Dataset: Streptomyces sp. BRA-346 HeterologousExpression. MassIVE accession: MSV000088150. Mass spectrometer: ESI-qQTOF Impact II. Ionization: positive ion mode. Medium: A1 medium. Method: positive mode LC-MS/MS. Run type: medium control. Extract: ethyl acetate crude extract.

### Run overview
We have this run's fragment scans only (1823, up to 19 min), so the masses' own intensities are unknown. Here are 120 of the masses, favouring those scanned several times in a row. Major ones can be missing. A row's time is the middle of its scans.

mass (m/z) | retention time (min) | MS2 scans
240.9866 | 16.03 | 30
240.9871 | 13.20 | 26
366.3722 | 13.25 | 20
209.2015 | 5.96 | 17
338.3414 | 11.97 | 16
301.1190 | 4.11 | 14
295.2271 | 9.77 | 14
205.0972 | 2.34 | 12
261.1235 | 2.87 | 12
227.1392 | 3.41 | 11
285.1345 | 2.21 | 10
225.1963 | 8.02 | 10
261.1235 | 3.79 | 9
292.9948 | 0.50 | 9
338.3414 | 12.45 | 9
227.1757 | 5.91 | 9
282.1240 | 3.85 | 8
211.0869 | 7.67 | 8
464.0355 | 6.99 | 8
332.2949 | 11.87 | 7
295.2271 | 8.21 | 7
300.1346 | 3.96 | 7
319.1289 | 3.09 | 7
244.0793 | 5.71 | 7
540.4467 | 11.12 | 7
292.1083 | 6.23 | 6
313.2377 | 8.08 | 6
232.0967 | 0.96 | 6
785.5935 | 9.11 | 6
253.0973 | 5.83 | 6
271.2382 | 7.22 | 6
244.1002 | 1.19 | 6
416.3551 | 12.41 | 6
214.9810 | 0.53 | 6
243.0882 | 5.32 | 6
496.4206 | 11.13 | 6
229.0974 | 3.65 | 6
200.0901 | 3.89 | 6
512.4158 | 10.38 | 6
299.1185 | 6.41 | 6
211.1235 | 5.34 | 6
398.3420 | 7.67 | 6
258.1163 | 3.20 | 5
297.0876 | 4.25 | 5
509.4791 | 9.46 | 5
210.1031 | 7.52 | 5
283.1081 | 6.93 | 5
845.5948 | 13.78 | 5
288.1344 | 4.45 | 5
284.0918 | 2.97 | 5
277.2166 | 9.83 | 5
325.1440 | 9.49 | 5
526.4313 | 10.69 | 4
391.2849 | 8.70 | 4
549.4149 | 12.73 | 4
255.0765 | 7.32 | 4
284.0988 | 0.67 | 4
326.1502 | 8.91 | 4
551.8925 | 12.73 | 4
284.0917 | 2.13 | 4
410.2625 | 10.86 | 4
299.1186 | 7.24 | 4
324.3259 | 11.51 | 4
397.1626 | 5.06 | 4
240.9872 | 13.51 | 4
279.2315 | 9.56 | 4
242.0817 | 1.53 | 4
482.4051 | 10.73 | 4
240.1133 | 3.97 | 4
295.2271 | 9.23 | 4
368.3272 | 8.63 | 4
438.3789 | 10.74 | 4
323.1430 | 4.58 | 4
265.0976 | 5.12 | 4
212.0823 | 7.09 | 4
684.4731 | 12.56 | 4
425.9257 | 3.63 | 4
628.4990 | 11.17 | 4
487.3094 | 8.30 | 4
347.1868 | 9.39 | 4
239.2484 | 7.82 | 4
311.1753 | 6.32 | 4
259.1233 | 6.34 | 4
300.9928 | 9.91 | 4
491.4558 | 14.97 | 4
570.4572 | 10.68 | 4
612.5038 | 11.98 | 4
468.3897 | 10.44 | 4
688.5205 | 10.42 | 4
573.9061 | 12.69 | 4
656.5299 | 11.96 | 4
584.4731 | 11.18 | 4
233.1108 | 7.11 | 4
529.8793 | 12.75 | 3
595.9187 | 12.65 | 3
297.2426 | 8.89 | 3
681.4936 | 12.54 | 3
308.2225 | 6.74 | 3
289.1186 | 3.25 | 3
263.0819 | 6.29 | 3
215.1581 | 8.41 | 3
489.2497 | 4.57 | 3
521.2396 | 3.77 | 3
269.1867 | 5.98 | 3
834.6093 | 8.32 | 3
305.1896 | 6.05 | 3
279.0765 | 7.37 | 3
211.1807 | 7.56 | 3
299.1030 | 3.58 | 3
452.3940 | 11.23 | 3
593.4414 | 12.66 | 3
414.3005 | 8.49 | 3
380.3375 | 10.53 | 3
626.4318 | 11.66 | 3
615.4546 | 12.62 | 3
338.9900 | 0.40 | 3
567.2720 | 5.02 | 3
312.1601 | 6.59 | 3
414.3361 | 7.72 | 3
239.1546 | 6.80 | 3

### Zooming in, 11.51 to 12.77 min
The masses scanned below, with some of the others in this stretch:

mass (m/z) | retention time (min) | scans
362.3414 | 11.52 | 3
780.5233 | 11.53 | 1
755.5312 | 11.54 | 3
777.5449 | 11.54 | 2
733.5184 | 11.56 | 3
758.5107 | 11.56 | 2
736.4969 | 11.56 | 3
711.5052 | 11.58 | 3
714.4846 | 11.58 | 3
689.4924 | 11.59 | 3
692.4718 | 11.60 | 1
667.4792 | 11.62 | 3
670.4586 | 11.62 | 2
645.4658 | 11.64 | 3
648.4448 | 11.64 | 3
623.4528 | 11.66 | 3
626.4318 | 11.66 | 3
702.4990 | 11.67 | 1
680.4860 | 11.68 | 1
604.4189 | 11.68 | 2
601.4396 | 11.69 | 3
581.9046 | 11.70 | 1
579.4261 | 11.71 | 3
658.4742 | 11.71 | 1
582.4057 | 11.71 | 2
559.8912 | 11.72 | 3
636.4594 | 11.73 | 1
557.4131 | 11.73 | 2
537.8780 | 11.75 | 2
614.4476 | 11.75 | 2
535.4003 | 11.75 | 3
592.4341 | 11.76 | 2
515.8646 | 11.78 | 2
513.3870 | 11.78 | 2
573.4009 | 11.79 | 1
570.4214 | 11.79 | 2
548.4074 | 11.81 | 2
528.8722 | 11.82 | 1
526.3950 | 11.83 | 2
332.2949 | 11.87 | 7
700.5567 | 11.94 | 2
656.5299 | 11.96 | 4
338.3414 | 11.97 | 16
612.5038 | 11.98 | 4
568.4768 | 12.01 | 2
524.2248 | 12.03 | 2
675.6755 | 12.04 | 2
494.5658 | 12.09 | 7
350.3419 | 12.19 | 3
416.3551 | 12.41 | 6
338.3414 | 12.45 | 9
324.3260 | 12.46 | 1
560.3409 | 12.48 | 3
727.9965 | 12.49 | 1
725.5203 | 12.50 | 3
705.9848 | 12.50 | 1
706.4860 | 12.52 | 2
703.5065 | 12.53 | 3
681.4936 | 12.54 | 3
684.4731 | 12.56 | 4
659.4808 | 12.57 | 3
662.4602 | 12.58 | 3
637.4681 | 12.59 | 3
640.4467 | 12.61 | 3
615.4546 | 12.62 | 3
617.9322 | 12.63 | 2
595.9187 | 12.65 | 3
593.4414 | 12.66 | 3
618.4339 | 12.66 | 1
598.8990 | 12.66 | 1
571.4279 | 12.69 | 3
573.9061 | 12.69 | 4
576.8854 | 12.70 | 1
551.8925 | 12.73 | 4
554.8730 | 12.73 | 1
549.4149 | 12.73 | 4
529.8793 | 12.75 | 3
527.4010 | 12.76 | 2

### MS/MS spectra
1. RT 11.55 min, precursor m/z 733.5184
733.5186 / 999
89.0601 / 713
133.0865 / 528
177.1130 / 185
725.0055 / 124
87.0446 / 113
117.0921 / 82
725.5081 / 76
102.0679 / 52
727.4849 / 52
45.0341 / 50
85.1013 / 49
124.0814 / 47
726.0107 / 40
By mass alone: 133.0865 C6H13O3+, 117.0921 C6H13O2+, 89.0601 C4H9O2+, 87.0446 C4H7O2+, 45.0341 C2H5O+. Often a marker: 133.0865 (polyethylene glycol unit), 89.0601 (polyethylene glycol unit); isomers are possible. No formula scored well. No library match.

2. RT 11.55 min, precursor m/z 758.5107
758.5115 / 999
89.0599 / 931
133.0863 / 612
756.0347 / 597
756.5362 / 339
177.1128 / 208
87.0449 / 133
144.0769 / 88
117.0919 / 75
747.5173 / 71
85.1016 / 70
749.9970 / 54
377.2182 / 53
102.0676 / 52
By mass alone: 144.0769 C5H10N3O2+, 133.0863 C6H13O3+, 117.0919 C6H13O2+, 89.0599 C4H9O2+, 87.0449 C4H7O2+. Often a marker: 133.0863 (polyethylene glycol unit), 89.0599 (polyethylene glycol unit); isomers are possible. No formula scored well. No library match.

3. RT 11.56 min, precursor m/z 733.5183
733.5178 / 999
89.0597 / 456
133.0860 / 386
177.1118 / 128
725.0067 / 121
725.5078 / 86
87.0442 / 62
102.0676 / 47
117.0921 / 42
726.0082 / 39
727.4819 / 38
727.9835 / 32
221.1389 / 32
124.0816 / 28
By mass alone: 117.0921 C6H13O2+, 89.0597 C4H9O2+, 87.0442 C4H7O2+. Often a marker: 89.0597 (polyethylene glycol unit); isomers are possible. No formula scored well. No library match.

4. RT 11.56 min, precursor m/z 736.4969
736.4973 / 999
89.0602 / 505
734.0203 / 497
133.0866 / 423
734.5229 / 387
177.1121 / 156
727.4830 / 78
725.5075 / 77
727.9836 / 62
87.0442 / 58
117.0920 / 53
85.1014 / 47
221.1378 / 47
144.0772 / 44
By mass alone: 133.0866 C6H13O3+, 117.0920 C6H13O2+, 89.0602 C4H9O2+, 87.0442 C4H7O2+, 85.1014 C6H13+. Often a marker: 133.0866 (polyethylene glycol unit), 89.0602 (polyethylene glycol unit); isomers are possible. No formula scored well. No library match.

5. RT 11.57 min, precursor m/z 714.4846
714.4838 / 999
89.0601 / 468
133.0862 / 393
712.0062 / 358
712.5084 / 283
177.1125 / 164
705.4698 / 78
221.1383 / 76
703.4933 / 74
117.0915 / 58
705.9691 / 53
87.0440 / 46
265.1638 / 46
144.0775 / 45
By mass alone: 144.0775 C5H10N3O2+, 117.0915 C6H13O2+, 89.0601 C4H9O2+, 87.0440 C4H7O2+. Often a marker: 89.0601 (polyethylene glycol unit); isomers are possible. No formula scored well. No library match.

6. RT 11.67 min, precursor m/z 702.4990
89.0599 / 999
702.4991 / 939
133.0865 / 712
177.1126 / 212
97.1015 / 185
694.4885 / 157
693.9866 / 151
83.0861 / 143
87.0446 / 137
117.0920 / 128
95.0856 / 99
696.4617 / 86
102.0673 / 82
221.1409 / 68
Peaks explained: 177.1126 C8H17O4+, 133.0865 C6H13O3+, 97.1015 C7H13+, 89.0599 C4H9O2+. Ion C34H72NO13+, likely [M+NH4]+ of C34H68O13; structure open.
Structure candidates for C34H68O13 [M+NH4]+, most likely first:
- CCCCCCCCCCOCCOCCOCCOCCOCCOCCOCCOCCOCCOCCOCCC(=O)OC 9%
- CCCCCCCCCCOCCOCCOCCOCCOCCOCCOCCOCCOCCOCCOCCOC(C)=O 7%
- CCCCCCCCCCCC(=O)OCCOCCOCCOCCOCCOCCOCCOCCOCCOCCOCCO 6%
- not listed 78%

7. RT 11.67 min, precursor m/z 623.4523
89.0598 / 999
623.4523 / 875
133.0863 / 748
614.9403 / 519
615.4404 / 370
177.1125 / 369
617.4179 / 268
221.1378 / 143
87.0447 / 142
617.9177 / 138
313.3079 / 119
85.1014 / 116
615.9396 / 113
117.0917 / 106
By mass alone: 133.0863 C6H13O3+, 117.0917 C6H13O2+, 89.0598 C4H9O2+, 87.0447 C4H7O2+, 85.1014 C6H13+. Often a marker: 133.0863 (polyethylene glycol unit), 89.0598 (polyethylene glycol unit); isomers are possible. No formula scored well. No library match.

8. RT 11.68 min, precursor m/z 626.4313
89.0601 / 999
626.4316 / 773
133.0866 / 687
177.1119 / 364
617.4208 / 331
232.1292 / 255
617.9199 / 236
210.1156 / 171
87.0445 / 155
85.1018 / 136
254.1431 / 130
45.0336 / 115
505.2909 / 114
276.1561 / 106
By mass alone: 133.0866 C6H13O3+, 89.0601 C4H9O2+, 87.0445 C4H7O2+, 85.1018 C6H13+, 45.0336 C2H5O+. Often a marker: 133.0866 (polyethylene glycol unit), 89.0601 (polyethylene glycol unit); isomers are possible. No formula scored well. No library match.

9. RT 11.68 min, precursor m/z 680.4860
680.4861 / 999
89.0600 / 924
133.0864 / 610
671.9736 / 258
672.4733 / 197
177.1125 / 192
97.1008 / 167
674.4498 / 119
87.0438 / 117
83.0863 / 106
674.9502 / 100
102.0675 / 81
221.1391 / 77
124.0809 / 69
By mass alone: 133.0864 C6H13O3+, 89.0600 C4H9O2+, 87.0438 C4H7O2+, 83.0863 C6H11+. Often a marker: 133.0864 (polyethylene glycol unit), 89.0600 (polyethylene glycol unit); isomers are possible. Candidate ion formulas, none certain: C35H71NO9P+ 0.44. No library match.

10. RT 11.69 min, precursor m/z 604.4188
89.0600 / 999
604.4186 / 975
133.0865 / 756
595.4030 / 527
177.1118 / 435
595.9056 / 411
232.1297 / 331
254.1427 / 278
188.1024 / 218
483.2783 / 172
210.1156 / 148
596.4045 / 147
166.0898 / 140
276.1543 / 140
By mass alone: 133.0865 C6H13O3+, 89.0600 C4H9O2+. Often a marker: 133.0865 (polyethylene glycol unit), 89.0600 (polyethylene glycol unit); isomers are possible. No formula scored well. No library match.

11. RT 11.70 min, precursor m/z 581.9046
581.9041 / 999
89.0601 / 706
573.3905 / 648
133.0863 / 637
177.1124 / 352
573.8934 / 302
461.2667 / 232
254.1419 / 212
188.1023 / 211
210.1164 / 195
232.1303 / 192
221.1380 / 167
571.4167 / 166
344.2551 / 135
By mass alone: 133.0863 C6H13O3+, 89.0601 C4H9O2+. Often a marker: 133.0863 (polyethylene glycol unit), 89.0601 (polyethylene glycol unit); isomers are possible. No formula scored well. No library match.

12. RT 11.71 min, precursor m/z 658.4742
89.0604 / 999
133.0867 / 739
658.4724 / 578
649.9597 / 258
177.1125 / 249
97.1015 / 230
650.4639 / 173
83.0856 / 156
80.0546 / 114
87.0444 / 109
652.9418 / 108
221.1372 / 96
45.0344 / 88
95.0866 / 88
By mass alone: 133.0867 C6H13O3+, 97.1015 C7H13+, 89.0604 C4H9O2+, 87.0444 C4H7O2+, 83.0856 C6H11+. Often a marker: 133.0867 (polyethylene glycol unit), 89.0604 (polyethylene glycol unit); isomers are possible. Candidate ion formulas, none certain: C32H68NO12+ 0.24. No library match.

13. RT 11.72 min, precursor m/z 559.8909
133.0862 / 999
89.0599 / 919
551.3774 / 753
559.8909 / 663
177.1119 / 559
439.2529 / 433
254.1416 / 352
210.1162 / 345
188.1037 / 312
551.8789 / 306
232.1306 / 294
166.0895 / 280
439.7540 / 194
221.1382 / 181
By mass alone: 133.0862 C6H13O3+, 89.0599 C4H9O2+. Often a marker: 133.0862 (polyethylene glycol unit), 89.0599 (polyethylene glycol unit); isomers are possible. No formula scored well. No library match.

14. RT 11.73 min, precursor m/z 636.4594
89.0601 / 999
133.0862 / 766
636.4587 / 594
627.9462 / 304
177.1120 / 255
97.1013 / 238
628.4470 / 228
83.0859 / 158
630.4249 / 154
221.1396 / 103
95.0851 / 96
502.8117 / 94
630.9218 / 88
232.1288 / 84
By mass alone: 133.0862 C6H13O3+, 97.1013 C7H13+, 89.0601 C4H9O2+, 83.0859 C6H11+. Often a marker: 133.0862 (polyethylene glycol unit), 89.0601 (polyethylene glycol unit); isomers are possible. No formula scored well. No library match.

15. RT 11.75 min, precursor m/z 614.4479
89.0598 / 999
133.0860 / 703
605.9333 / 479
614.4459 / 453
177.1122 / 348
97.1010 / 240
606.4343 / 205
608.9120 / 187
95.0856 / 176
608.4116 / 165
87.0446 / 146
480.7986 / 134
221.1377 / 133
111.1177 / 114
Fragments: 133.0860 C6H13O3+, 89.0598 C4H9O2+. Best ion formula, uncertain: C30H64NO11+.

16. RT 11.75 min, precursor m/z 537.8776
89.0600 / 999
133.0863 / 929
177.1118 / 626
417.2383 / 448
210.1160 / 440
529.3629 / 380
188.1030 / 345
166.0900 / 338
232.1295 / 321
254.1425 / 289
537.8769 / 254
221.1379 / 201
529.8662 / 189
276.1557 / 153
By mass alone: 133.0863 C6H13O3+, 89.0600 C4H9O2+. Often a marker: 133.0863 (polyethylene glycol unit), 89.0600 (polyethylene glycol unit); isomers are possible. No formula scored well. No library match.

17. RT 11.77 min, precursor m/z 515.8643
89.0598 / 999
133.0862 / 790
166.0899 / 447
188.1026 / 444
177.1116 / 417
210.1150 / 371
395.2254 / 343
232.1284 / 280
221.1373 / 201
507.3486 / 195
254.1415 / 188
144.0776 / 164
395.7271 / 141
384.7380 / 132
By mass alone: 144.0776 C5H10N3O2+, 133.0862 C6H13O3+, 89.0598 C4H9O2+. Often a marker: 133.0862 (polyethylene glycol unit), 89.0598 (polyethylene glycol unit); isomers are possible. No formula scored well. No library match.

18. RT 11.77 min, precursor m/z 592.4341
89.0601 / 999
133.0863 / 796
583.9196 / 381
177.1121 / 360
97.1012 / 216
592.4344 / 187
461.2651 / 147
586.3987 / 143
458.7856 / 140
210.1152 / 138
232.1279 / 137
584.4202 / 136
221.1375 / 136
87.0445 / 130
By mass alone: 133.0863 C6H13O3+, 97.1012 C7H13+, 89.0601 C4H9O2+, 87.0445 C4H7O2+. Often a marker: 133.0863 (polyethylene glycol unit), 89.0601 (polyethylene glycol unit); isomers are possible. No formula scored well. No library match.

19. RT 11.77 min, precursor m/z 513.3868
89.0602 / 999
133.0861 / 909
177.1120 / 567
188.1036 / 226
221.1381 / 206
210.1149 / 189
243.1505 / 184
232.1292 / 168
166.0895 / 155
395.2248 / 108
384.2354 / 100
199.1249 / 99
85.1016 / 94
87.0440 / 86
By mass alone: 89.0602 C4H9O2+, 87.0440 C4H7O2+, 85.1016 C6H13+. Often a marker: 89.0602 (polyethylene glycol unit); isomers are possible. No formula scored well. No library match.

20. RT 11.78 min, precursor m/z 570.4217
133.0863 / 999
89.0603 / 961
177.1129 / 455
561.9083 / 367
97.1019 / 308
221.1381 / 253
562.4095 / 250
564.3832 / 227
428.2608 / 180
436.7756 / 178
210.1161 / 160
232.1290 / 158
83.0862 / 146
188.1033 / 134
Assigned product ions: 177.1129 C8H17O4+, 133.0863 C6H13O3+, 97.1019 C7H13+, 89.0603 C4H9O2+. Best ion formula, uncertain: C28H60NO10+.

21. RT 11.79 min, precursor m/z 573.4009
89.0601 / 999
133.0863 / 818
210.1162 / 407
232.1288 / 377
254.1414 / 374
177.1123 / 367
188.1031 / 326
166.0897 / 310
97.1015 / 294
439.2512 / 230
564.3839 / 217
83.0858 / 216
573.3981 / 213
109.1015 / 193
By mass alone: 133.0863 C6H13O3+, 109.1015 C8H13+, 97.1015 C7H13+, 89.0601 C4H9O2+, 83.0858 C6H11+. Often a marker: 133.0863 (polyethylene glycol unit), 89.0601 (polyethylene glycol unit); isomers are possible. No formula scored well. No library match.

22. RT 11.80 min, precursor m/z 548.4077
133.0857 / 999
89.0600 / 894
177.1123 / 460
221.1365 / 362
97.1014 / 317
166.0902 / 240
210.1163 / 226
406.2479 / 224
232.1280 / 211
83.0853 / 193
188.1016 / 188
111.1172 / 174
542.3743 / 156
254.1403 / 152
By mass alone: 111.1172 C8H15+, 97.1014 C7H13+, 89.0600 C4H9O2+, 83.0853 C6H11+. Often a marker: 89.0600 (polyethylene glycol unit); isomers are possible. No formula scored well. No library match.

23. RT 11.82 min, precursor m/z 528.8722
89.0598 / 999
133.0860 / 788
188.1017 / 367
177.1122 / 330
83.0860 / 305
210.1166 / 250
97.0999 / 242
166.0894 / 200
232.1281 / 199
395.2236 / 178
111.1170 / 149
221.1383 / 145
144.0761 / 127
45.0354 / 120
By mass alone: 111.1170 C8H15+, 89.0598 C4H9O2+, 83.0860 C6H11+. Often a marker: 89.0598 (polyethylene glycol unit); isomers are possible. No formula scored well. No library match.

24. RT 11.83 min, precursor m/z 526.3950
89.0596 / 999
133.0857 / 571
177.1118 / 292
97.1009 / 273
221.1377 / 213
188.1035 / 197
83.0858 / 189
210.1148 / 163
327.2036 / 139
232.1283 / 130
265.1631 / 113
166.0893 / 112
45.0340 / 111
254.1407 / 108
Assigned product ions: 133.0857 C6H13O3+, 97.1009 C7H13+, 89.0596 C4H9O2+. Best ion formula, uncertain: C26H56NO9+.

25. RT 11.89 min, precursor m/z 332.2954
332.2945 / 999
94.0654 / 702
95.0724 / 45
Composition C22H38NO+; not identified further.

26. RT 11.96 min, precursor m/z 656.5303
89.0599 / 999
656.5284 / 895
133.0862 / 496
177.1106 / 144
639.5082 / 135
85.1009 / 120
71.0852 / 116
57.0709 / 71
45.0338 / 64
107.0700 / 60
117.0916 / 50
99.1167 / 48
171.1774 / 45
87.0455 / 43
By mass alone: 89.0599 C4H9O2+, 85.1009 C6H13+, 71.0852 C5H11+, 45.0338 C2H5O+. Often a marker: 89.0599 (polyethylene glycol unit); isomers are possible. No formula scored well. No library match.

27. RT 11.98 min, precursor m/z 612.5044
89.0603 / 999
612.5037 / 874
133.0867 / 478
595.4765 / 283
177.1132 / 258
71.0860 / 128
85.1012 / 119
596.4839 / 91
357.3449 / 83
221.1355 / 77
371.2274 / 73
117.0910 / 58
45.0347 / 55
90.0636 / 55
Assigned ions: 117.0910 C6H13O2+, 85.1012 C6H13+, 71.0860 C5H11+. [M+NH4]+ of C32H66O9; a weak lead is CCCCCCCCCCCCCCCCOCCOCCOCCOCCOCCOCCOCCOCCO or something close to it. Likely class: Organooxygen compounds.

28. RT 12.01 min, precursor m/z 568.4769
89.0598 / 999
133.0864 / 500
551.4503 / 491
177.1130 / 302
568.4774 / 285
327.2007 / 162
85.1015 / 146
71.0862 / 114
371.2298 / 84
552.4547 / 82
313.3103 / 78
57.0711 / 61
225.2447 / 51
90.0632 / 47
By mass alone: 133.0864 C6H13O3+, 89.0598 C4H9O2+, 85.1015 C6H13+, 71.0862 C5H11+. Often a marker: 133.0864 (polyethylene glycol unit), 89.0598 (polyethylene glycol unit); isomers are possible. No formula scored well. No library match.

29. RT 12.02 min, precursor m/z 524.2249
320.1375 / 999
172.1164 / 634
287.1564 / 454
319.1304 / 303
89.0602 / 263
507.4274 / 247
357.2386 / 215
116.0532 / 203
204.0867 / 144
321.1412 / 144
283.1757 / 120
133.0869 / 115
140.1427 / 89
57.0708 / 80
By mass alone: 133.0869 C6H13O3+, 89.0602 C4H9O2+, 57.0708 C4H9+. Often a marker: 89.0602 (polyethylene glycol unit); isomers are possible. No formula scored well. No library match.

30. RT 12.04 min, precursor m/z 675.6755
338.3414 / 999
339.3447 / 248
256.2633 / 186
Best ion formula, uncertain: C44H87N2O2+. This ion alone may not settle the call.

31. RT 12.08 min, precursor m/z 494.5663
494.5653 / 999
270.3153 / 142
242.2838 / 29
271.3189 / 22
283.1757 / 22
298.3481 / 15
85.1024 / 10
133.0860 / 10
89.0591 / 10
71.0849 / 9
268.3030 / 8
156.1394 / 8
Composition C34H72N+; not identified further. This scan alone may not settle the call.

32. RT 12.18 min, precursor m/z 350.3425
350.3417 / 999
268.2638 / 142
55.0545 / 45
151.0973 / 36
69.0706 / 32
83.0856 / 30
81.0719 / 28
Peaks explained: 268.2638 C17H34NO+, 83.0856 C6H11+, 69.0706 C5H9+, 55.0545 C4H7+. Best ion formula, uncertain: C23H44NO+.

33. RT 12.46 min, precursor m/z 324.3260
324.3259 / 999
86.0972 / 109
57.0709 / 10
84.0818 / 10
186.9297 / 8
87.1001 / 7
Assigned product ions: 86.0972 C5H12N+, 84.0818 C5H10N+, 57.0709 C4H9+. [M+H]+ of C21H41NO; a weak lead is 1-piperidin-1-ylhexadecan-1-one, CCCCCCCCCCCCCCCC(=O)N1CCCCC1 or something close to it. Likely class: Piperidines.

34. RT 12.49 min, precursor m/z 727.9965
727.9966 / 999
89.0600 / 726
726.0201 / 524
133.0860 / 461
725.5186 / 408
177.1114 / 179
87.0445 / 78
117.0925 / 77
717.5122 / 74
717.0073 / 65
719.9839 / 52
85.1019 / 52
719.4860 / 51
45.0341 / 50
By mass alone: 89.0600 C4H9O2+, 87.0445 C4H7O2+, 85.1019 C6H13+, 45.0341 C2H5O+. Often a marker: 89.0600 (polyethylene glycol unit); isomers are possible. No formula scored well. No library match.

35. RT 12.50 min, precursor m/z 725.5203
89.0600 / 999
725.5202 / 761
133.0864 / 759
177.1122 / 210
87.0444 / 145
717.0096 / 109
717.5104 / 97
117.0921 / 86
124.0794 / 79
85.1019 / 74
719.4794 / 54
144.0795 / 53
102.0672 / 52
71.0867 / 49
Candidate ion formulas, none certain: C41H73O10+ 0.64. If right, neutral C41H72O10, [M+H]+. Assuming C41H73O10+: fragments: 117.0921 C6H13O2+, 87.0444 C4H7O2+, 85.1019 C6H13+, 71.0867 C5H11+. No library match.

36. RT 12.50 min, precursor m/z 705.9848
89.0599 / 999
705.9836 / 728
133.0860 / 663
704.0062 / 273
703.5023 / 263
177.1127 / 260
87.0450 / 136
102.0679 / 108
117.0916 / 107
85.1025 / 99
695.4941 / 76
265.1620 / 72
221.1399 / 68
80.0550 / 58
By mass alone: 117.0916 C6H13O2+, 89.0599 C4H9O2+, 87.0450 C4H7O2+. Often a marker: 89.0599 (polyethylene glycol unit); isomers are possible. No formula scored well. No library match.

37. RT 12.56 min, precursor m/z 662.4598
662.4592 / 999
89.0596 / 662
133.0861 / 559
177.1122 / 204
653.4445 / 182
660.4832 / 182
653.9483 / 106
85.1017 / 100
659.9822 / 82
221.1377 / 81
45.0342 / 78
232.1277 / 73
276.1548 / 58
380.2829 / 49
By mass alone: 89.0596 C4H9O2+, 85.1017 C6H13+, 45.0342 C2H5O+. Often a marker: 89.0596 (polyethylene glycol unit); isomers are possible. No formula scored well. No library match.

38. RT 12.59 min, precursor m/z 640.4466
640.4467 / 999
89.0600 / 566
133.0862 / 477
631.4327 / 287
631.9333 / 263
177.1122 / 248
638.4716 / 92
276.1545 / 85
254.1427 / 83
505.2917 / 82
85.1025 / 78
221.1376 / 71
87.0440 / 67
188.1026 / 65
By mass alone: 133.0862 C6H13O3+, 89.0600 C4H9O2+, 87.0440 C4H7O2+. Often a marker: 133.0862 (polyethylene glycol unit), 89.0600 (polyethylene glycol unit); isomers are possible. No formula scored well. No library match.

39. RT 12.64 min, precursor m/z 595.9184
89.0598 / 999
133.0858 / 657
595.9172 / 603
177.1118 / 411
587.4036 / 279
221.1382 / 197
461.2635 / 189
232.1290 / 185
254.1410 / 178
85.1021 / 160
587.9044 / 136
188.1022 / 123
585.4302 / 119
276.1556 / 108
By mass alone: 89.0598 C4H9O2+, 85.1021 C6H13+. Often a marker: 89.0598 (polyethylene glycol unit); isomers are possible. No formula scored well. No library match.

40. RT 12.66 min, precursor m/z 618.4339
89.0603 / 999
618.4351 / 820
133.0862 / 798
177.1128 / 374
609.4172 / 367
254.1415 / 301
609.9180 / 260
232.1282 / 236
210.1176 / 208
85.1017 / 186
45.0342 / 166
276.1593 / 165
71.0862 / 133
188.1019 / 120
By mass alone: 133.0862 C6H13O3+, 89.0603 C4H9O2+, 85.1017 C6H13+, 71.0862 C5H11+, 45.0342 C2H5O+. Often a marker: 133.0862 (polyethylene glycol unit), 89.0603 (polyethylene glycol unit); isomers are possible. No formula scored well. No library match.

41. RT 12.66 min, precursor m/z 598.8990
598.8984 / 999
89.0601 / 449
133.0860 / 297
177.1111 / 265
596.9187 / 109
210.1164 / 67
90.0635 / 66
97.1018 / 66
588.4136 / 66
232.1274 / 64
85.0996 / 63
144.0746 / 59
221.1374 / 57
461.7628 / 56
By mass alone: 97.1018 C7H13+, 89.0601 C4H9O2+. Often a marker: 89.0601 (polyethylene glycol unit); isomers are possible. No formula scored well. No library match.

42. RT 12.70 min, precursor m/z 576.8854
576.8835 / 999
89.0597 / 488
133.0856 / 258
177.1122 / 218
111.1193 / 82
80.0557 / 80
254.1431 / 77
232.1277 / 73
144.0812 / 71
By mass alone: 144.0812 C10H10N+, 89.0597 C4H9O2+. Often a marker: 89.0597 (polyethylene glycol unit); isomers are possible. No formula scored well. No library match.

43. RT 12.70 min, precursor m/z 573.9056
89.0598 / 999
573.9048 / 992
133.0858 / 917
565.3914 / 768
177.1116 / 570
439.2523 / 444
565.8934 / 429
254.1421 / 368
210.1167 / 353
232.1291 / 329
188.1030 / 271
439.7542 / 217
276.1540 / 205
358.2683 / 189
By mass alone: 89.0598 C4H9O2+. Often a marker: 89.0598 (polyethylene glycol unit); isomers are possible. No formula scored well. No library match.

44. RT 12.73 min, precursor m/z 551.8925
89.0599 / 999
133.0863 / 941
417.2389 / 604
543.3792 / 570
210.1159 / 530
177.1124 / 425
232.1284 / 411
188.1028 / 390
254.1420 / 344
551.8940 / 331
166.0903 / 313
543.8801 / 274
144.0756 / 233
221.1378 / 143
By mass alone: 133.0863 C6H13O3+, 89.0599 C4H9O2+. Often a marker: 133.0863 (polyethylene glycol unit), 89.0599 (polyethylene glycol unit); isomers are possible. No formula scored well. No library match.

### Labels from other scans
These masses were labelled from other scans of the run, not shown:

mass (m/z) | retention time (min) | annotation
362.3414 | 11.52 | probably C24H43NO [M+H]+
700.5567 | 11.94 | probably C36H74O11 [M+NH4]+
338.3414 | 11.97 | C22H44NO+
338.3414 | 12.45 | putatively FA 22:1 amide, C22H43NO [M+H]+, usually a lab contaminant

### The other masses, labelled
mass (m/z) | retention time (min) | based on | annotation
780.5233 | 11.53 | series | probably a PEG-type polymer or detergent, in a series with steps of C2H4O
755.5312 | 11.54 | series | probably a PEG-type polymer or detergent, in a series with steps of C2H4O
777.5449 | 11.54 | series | probably a PEG-type polymer or detergent, in a series with steps of C2H4O
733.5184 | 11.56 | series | probably a PEG-type polymer or detergent, in a series with steps of C2H4O
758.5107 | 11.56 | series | probably a PEG-type polymer or detergent, in a series with steps of C2H4O
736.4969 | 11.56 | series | probably a PEG-type polymer or detergent, in a series with steps of C2H4O
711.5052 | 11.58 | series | probably a PEG-type polymer or detergent, in a series with steps of C2H4O
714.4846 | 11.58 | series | probably a PEG-type polymer or detergent, in a series with steps of C2H4O
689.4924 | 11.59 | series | probably a PEG-type polymer or detergent, in a series with steps of C2H4O
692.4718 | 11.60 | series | probably a PEG-type polymer or detergent, in a series with steps of C2H4O
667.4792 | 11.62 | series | probably a PEG-type polymer or detergent, in a series with steps of C2H4O
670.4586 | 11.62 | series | probably a PEG-type polymer or detergent, in a series with steps of C2H4O
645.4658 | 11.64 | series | probably a PEG-type polymer or detergent, in a series with steps of C2H4O
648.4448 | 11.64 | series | probably a PEG-type polymer or detergent, in a series with steps of C2H4O
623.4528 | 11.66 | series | probably a PEG-type polymer or detergent, in a series with steps of C2H4O
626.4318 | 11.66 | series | probably a PEG-type polymer or detergent, in a series with steps of C2H4O
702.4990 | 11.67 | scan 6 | probably C34H68O13 [M+NH4]+, in a PEG-type series, so probably a contaminant
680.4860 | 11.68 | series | probably a PEG-type polymer or detergent, in a series with steps of C2H4O
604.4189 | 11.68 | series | probably a PEG-type polymer or detergent, in a series with steps of C2H4O
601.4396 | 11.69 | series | probably a PEG-type polymer or detergent, in a series with steps of C2H4O
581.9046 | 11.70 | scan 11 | not assigned
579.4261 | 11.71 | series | probably a PEG-type polymer or detergent, in a series with steps of C2H4O
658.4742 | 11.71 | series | probably a PEG-type polymer or detergent, in a series with steps of C2H4O
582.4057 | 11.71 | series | probably a PEG-type polymer or detergent, in a series with steps of C2H4O
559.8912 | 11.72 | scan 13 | not assigned
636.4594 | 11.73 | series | probably a PEG-type polymer or detergent, in a series with steps of C2H4O
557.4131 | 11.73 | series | probably a PEG-type polymer or detergent, in a series with steps of C2H4O
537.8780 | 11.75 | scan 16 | not assigned
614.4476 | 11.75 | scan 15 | tentatively C30H64NO11+, in a PEG-type series, so probably a contaminant
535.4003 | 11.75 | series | probably a PEG-type polymer or detergent, in a series with steps of C2H4O
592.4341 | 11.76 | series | probably a PEG-type polymer or detergent, in a series with steps of C2H4O
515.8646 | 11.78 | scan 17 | not assigned
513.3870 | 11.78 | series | probably a PEG-type polymer or detergent, in a series with steps of C2H4O
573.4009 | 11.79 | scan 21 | not assigned
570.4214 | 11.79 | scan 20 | tentatively C28H60NO10+, in a PEG-type series, so probably a contaminant
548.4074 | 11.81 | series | probably a PEG-type polymer or detergent, in a series with steps of C2H4O
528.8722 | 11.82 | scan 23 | not assigned
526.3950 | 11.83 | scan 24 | tentatively C26H56NO9+, in a PEG-type series, so probably a contaminant
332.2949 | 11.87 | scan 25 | C22H38NO+
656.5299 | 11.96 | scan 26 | not assigned
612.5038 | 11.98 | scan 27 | tentatively CCCCCCCCCCCCCCCCOCCOCCOCCOCCOCCOCCOCCOCCO or an isomer, C32H66O9 [M+NH4]+, usually a lab contaminant
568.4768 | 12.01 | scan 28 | not assigned
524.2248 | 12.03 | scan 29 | not assigned
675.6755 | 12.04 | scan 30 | tentatively C44H87N2O2+
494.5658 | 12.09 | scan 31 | probably C34H72N+
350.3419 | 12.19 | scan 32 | tentatively C23H44NO+
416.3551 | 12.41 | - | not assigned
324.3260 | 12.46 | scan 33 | tentatively 1-piperidin-1-ylhexadecan-1-one or an isomer, C21H41NO [M+H]+
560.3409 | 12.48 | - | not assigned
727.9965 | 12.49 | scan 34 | not assigned
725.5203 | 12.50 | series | probably a PEG-type polymer or detergent, in a series with steps of C2H4O
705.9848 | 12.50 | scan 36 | not assigned
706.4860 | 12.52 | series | probably a PEG-type polymer or detergent, in a series with steps of C2H4O
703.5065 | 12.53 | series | probably a PEG-type polymer or detergent, in a series with steps of C2H4O
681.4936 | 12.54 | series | probably a PEG-type polymer or detergent, in a series with steps of C2H4O
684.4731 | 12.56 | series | probably a PEG-type polymer or detergent, in a series with steps of C2H4O
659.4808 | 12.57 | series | probably a PEG-type polymer or detergent, in a series with steps of C2H4O
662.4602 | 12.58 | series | probably a PEG-type polymer or detergent, in a series with steps of C2H4O
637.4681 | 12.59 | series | probably a PEG-type polymer or detergent, in a series with steps of C2H4O
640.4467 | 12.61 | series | probably a PEG-type polymer or detergent, in a series with steps of C2H4O
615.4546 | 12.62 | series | probably a PEG-type polymer or detergent, in a series with steps of C2H4O
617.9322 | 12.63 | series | probably a PEG-type polymer or detergent, in a series with steps of C2H4O
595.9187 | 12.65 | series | probably a PEG-type polymer or detergent, in a series with steps of C2H4O
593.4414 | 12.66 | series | probably a PEG-type polymer or detergent, in a series with steps of C2H4O
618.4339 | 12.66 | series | probably a PEG-type polymer or detergent, in a series with steps of C2H4O
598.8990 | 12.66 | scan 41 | not assigned
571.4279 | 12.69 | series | probably a PEG-type polymer or detergent, in a series with steps of C2H4O
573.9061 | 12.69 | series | probably a PEG-type polymer or detergent, in a series with steps of C2H4O
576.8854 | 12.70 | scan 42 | not assigned
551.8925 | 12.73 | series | probably a PEG-type polymer or detergent, in a series with steps of C2H4O
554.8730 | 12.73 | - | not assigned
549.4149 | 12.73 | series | probably a PEG-type polymer or detergent, in a series with steps of C2H4O
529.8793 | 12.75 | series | probably a PEG-type polymer or detergent, in a series with steps of C2H4O
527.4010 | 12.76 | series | probably a PEG-type polymer or detergent, in a series with steps of C2H4O